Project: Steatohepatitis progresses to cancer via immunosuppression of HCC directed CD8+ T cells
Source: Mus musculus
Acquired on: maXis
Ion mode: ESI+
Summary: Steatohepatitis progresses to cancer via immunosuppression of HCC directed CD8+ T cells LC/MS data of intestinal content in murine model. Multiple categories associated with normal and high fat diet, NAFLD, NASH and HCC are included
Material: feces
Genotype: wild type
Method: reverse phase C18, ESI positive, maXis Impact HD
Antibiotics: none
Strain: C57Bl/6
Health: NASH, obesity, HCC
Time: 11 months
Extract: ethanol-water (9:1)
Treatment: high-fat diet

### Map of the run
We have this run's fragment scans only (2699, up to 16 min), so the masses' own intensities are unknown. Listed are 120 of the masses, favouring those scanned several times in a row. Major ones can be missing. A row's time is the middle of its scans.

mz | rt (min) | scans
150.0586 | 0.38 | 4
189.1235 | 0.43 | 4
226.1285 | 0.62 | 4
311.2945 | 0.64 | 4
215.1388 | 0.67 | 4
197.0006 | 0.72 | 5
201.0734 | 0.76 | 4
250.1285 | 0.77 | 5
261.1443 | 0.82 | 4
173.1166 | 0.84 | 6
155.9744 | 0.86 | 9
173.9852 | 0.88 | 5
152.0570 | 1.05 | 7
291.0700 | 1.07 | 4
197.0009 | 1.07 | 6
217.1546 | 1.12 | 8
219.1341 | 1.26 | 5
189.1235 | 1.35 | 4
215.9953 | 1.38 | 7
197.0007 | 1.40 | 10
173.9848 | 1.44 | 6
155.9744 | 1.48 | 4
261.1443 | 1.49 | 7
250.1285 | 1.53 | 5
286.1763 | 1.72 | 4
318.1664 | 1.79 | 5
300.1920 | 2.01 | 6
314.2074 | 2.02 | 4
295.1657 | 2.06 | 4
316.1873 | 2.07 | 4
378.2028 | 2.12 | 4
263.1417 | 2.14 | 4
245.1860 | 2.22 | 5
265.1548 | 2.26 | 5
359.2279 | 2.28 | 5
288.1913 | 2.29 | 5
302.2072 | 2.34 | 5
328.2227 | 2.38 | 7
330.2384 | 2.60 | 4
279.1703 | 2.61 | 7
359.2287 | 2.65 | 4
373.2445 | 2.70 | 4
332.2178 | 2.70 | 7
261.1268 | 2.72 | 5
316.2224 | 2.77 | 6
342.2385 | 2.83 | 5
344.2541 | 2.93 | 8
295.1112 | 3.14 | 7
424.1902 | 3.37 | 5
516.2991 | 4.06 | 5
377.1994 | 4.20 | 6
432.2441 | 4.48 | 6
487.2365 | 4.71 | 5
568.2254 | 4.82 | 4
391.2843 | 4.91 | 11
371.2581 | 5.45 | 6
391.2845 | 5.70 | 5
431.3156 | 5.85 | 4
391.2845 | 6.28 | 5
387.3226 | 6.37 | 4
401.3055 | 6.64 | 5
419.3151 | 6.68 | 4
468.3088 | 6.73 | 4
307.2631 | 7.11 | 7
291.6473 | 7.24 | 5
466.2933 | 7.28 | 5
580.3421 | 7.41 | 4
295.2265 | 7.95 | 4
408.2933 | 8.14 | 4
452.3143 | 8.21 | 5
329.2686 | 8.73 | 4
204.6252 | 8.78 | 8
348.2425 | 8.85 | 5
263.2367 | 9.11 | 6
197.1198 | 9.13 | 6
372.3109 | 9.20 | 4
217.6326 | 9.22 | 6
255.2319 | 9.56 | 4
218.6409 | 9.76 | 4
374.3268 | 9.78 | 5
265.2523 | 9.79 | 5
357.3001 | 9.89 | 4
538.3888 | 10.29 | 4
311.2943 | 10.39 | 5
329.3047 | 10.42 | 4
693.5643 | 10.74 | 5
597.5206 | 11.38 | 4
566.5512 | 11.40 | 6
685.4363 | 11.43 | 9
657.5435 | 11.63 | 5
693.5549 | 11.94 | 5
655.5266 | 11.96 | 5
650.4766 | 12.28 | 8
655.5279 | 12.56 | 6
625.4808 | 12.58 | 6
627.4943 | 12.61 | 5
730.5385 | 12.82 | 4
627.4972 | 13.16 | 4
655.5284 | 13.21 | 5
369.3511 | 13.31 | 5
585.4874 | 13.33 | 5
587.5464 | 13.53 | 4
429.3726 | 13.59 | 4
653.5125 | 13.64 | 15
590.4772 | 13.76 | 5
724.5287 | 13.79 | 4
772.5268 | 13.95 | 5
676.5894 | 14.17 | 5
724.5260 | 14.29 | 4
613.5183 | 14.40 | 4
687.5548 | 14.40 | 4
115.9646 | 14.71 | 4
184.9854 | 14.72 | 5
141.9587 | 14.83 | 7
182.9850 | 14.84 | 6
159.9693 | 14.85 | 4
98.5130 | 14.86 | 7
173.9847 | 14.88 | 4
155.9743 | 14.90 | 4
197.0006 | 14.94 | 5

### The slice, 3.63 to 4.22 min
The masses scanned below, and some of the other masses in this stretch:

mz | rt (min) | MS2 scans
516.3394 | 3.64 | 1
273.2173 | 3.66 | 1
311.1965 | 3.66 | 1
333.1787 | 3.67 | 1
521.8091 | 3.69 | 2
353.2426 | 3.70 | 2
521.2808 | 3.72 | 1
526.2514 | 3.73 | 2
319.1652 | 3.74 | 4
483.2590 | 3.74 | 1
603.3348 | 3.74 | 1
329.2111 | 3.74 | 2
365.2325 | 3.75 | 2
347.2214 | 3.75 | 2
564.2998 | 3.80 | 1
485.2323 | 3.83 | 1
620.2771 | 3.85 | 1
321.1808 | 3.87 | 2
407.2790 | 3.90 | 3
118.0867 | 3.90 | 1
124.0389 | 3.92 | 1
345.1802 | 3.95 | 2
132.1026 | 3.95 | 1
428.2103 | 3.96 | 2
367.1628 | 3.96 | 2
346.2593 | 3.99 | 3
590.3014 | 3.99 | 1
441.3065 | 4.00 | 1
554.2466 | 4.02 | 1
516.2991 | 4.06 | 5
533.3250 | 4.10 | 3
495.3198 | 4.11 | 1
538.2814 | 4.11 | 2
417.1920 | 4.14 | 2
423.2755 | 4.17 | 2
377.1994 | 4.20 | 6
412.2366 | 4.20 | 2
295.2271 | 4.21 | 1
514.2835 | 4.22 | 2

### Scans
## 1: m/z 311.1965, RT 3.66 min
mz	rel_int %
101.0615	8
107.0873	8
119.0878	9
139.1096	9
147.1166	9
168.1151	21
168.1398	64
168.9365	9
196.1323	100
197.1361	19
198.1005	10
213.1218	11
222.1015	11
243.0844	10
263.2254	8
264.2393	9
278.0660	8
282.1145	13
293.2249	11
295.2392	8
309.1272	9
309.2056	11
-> Tentative composition C16H27N2O4+.

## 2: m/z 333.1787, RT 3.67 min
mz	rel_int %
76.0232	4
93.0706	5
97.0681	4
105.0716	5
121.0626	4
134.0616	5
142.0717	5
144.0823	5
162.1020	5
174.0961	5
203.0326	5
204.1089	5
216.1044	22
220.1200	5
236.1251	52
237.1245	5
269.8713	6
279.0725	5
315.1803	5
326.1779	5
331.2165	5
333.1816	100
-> Low-mass fragments fit 93.0706 C7H9+. No formula scored well. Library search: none.

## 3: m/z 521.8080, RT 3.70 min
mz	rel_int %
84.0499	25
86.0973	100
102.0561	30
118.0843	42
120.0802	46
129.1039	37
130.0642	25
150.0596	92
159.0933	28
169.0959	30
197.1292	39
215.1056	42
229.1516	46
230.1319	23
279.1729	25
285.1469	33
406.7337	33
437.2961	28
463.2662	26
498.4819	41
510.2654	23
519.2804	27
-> Low-mass fragments fit 86.0973 C5H12N+. No formula scored well. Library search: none.

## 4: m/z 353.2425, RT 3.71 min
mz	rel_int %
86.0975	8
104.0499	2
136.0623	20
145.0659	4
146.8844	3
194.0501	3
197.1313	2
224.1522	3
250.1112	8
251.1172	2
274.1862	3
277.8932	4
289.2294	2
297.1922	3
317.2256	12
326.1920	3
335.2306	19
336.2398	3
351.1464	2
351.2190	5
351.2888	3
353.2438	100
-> Tentative composition C19H33N2O4+. A better scan would help confirm this.

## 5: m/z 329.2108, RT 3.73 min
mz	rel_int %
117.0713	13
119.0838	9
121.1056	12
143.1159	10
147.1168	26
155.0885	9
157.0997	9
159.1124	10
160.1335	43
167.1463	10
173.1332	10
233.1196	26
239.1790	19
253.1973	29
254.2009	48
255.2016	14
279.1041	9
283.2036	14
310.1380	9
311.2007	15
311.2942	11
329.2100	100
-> Composition C21H29O3+; not identified further.

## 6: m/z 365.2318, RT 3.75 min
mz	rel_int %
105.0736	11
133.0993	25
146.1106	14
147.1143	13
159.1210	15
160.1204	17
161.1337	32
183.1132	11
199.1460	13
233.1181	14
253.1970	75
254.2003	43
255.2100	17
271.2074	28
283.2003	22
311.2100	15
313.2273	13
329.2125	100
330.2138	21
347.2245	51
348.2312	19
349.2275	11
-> Composition C21H33O5+; not identified further.

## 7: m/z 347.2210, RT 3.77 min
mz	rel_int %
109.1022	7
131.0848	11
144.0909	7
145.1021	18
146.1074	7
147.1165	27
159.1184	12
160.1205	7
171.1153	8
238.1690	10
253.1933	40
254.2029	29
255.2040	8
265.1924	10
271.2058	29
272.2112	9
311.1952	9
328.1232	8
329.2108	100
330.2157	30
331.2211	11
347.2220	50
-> Composition C21H31O4+; not identified further. A better scan would help confirm this. Estimated probability 0.96.
Peaks: 109.1022 C8H13+; 145.1021 C11H13+; 147.1165 C11H15+; 254.2029 C19H26+•; 271.2058 C19H27O+ loss of C2H4O3; 329.2108 C21H29O3+ loss of H2O; 347.2220 C21H31O4+ (precursor)
Chance of each structure for C21H32O5 [M+H-H2O]+: Tetrahydrocortisone, CC12CCC(O)CC1CCC1C2C(=O)CC2(C)C1CCC2(O)C(=O)CO, p=0.23; not listed, p=0.77

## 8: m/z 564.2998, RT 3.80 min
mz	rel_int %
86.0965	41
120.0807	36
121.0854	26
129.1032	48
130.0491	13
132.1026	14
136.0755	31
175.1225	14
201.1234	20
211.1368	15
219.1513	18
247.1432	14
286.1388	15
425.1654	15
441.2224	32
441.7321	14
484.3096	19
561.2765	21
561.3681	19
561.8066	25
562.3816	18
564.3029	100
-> Low-mass fragments fit 132.1026 C6H14NO2+, 129.1032 C6H13N2O+, 120.0807 C8H10N+, 86.0965 C5H12N+. No formula scored well. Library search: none.

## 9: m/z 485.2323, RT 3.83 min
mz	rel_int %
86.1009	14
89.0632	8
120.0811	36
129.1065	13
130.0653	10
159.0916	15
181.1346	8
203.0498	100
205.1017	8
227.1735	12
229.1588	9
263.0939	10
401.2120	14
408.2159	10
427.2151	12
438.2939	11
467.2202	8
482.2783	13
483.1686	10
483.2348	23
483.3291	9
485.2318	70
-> Low-mass fragments fit 159.0916 C10H11N2+, 130.0653 C9H8N+, 120.0811 C8H10N+. Formula candidates: C23H37N2O7S+, score 0.31. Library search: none.

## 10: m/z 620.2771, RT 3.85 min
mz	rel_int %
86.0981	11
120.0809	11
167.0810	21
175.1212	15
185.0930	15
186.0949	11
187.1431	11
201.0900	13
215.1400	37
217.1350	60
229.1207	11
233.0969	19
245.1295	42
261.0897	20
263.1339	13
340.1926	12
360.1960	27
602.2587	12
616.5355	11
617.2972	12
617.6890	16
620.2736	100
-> C29H42N5O8S+; most likely C29H41N5O8S as [M+H]+. No structure assigned. Estimated probability 0.84. Class: Polypeptides. A better scan would help confirm this.
Peaks: 120.0809 C8H10N+; 167.0810 C8H11N2O2+; 185.0930 C8H13N2O3+; 186.0949 C9H16NOS+; 201.0900 C11H11N3O+•; 215.1400 C10H19N2O3+; 217.1350 C13H17N2O+; 229.1207 C13H15N3O+•; 245.1295 C14H17N2O2+; 263.1339 C13H19N4S+; 620.2736 C29H42N5O8S+ (precursor)
Chance of each structure for C29H41N5O8S [M+H]+: CSCCC(NC(=O)C(N)CCC(=O)O)C(=O)N1CCCC1C(=O)NC(Cc1ccccc1)C(=O)N1CCCC1C(=O)O (in silico), p=0.19; not listed, p=0.81

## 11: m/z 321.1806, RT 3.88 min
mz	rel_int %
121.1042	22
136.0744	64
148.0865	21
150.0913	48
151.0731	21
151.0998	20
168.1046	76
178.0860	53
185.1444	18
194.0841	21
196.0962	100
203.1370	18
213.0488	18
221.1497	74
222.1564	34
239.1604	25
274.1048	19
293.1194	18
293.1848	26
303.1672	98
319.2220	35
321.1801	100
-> Tentative composition C17H25N2O4+.

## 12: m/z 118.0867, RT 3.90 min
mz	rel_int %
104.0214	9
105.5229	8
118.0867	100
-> Tentative composition C5H12NO2+. A better scan would help confirm this.

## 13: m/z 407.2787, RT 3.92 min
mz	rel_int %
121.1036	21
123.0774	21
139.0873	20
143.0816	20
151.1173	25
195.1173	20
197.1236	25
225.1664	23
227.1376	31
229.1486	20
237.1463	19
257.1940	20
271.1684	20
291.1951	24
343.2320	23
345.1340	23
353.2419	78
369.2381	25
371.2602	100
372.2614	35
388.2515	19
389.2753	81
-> Composition C24H39O5+; not identified further. Some main peaks are unassigned, so the spectrum may be mixed.

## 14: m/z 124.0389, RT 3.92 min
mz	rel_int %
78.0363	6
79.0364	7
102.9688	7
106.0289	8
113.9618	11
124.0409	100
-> Tentative composition C6H6NO2+.

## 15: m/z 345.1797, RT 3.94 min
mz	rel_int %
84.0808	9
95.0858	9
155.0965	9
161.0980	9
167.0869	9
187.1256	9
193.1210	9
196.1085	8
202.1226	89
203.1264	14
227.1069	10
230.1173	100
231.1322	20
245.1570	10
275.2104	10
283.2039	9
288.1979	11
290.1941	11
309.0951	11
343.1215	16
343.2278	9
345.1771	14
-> C19H25N2O4+; most likely C19H24N2O4 as [M+H]+. No structure assigned. A better scan would help confirm this. Estimated probability 0.86.
Peaks: 84.0808 C5H10N+; 95.0858 C7H11+; 167.0869 C13H11+ loss of C6H14N2O4; 202.1226 C13H16NO+ loss of C6H9NO3; 227.1069 C15H15O2+ loss of C4H10N2O2; 230.1173 C14H16NO2+ loss of C5H9NO2

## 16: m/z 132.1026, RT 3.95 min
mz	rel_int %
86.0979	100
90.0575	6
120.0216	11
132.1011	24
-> Tentative composition C6H14NO2+. A better scan would help confirm this.

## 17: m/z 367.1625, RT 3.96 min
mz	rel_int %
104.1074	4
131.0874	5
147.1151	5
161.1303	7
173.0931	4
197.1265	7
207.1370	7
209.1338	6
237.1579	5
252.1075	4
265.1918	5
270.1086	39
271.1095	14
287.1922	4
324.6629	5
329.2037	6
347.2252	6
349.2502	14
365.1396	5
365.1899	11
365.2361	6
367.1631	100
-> Appears at about the same time as scan 15, and the two masses fit one molecule, C19H24N2O4, as [M+H]+ there and [M+Na]+ here. So this ion is probably C19H24N2NaO4+.

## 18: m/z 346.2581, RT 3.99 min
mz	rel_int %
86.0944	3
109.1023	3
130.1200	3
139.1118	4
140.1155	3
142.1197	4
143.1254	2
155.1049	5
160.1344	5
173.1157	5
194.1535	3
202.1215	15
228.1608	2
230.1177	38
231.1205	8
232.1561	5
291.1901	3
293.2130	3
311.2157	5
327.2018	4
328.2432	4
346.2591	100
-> Tentative composition C18H36NO5+. A better scan would help confirm this.

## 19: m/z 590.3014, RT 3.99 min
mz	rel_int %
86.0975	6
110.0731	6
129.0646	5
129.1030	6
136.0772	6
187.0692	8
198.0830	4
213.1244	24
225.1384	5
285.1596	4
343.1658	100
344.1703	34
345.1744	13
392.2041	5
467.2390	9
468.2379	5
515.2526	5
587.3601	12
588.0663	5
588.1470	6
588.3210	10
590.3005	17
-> Tentative composition C29H44N5O6S+. A better scan would help confirm this. Estimated probability 0.65.
Peaks: 86.0975 C5H12N+; 129.1030 C6H13N2O+; 213.1244 C10H17N2O3+; 467.2390 C27H35N2O3S+ loss of C2H9N3O3; 590.3005 C29H44N5O6S+ (precursor)

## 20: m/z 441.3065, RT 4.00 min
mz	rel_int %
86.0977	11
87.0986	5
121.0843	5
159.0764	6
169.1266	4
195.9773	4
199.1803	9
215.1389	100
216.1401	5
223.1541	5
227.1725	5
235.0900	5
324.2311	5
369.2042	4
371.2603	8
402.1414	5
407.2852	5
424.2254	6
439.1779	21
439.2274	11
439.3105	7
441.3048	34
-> Tentative composition C22H41N4O5+. Estimated probability 0.53.
Peaks: 159.0764 C6H11N2O3+; 199.1803 C11H23N2O+; 215.1389 C10H19N2O3+; 223.1541 C10H23O5+; 441.3048 C22H41N4O5+ (precursor)

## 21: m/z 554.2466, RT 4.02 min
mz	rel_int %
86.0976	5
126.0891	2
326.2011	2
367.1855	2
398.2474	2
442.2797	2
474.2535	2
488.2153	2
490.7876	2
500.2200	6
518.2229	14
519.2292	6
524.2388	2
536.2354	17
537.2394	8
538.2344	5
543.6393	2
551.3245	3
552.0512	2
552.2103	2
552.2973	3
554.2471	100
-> Losses from the precursor: H2O to 536.2354, CH2O to 524.2388. No formula scored well. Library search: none.

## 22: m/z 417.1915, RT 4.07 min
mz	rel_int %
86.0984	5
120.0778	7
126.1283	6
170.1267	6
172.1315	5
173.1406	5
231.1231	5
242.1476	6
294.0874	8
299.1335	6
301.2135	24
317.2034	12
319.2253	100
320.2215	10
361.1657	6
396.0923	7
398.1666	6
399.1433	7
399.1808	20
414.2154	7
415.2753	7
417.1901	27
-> Losses from the precursor: H2O to 399.1808. Low-mass fragments fit 126.1283 C8H16N+. No formula scored well. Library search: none.

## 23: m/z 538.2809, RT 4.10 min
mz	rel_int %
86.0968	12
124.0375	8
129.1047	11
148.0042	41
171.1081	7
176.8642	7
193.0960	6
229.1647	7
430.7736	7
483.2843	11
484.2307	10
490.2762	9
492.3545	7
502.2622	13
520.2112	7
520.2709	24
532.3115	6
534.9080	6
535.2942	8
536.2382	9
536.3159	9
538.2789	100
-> Losses from the precursor: H2O to 520.2709, 2 H2O to 502.2622. Low-mass fragments fit 86.0968 C5H12N+. No formula scored well. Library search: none.

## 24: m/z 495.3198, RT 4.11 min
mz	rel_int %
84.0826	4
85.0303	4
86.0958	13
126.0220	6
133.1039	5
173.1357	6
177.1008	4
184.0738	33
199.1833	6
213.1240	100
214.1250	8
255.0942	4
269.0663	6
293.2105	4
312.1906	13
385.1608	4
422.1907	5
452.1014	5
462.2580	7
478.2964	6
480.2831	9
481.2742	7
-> Formula candidates: C23H48N2O7P+, score 0.53. Top candidate: [M+H]+ of C23H47N2O7P. If C23H48N2O7P+: peaks explained: 478.2964 C23H45NO7P+, 213.1240 C10H17N2O3+, 184.0738 C5H15NO4P+, 86.0958 C5H12N+. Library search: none.

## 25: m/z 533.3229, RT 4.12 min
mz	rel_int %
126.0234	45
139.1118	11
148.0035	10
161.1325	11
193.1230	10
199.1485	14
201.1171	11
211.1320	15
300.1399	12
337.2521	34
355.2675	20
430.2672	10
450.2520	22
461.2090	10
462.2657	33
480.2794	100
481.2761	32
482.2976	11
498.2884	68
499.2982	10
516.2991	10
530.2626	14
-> Tentative composition C29H45N2O7+.

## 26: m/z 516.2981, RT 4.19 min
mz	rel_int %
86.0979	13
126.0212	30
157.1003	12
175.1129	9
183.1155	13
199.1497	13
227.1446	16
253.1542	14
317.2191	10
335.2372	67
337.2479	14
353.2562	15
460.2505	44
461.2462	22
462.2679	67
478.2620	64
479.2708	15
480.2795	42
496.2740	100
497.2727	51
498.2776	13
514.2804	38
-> Composition C26H46NO7S+; not identified further. A better scan would help confirm this.

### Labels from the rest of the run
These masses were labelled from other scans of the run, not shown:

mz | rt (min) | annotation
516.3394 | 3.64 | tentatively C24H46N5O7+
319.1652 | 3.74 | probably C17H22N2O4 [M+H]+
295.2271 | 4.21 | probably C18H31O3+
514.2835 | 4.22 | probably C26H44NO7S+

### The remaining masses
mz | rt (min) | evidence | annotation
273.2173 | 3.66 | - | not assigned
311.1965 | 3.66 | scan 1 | tentatively C16H27N2O4+
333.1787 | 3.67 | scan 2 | not assigned
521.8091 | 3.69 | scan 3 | not assigned
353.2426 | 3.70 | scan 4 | tentatively C19H33N2O4+
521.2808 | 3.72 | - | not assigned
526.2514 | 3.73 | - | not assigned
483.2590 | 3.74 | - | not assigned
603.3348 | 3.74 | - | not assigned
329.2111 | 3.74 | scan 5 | probably C21H29O3+
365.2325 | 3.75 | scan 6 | probably C21H33O5+
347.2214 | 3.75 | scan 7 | probably C21H31O4+
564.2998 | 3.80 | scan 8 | not assigned
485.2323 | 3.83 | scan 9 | not assigned
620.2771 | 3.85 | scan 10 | probably C29H41N5O8S [M+H]+
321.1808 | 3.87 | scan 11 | tentatively C17H25N2O4+
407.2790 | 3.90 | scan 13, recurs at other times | probably C24H39O5+ (the spectrum may be mixed) (perhaps background, or a peak's tail)
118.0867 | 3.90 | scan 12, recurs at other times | tentatively C5H12NO2+ (perhaps background, or a peak's tail)
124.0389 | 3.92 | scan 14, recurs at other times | tentatively C6H6NO2+ (perhaps background, or a peak's tail)
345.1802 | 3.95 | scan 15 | probably C19H24N2O4 [M+H]+
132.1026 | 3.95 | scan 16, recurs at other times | tentatively C6H14NO2+ (perhaps background, or a peak's tail)
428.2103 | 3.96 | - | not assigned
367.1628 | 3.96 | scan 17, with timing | probably [M+Na]+ of the molecule that gives 345.1802 (C19H24N2O4)
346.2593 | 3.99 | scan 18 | tentatively C18H36NO5+
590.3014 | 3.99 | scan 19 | tentatively C29H44N5O6S+
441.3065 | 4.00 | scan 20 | tentatively C22H41N4O5+
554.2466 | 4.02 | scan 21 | not assigned
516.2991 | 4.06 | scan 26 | probably C26H46NO7S+
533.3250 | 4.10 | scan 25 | tentatively C29H45N2O7+
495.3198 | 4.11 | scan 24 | not assigned
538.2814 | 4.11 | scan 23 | not assigned
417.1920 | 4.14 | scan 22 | not assigned
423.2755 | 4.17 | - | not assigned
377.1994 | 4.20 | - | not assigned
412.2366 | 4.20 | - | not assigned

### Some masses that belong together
- At 3.95 min, 2 masses probably come from one molecule, C19H24N2O4: 345.1802 [M+H]+ and 367.1628 [M+Na]+.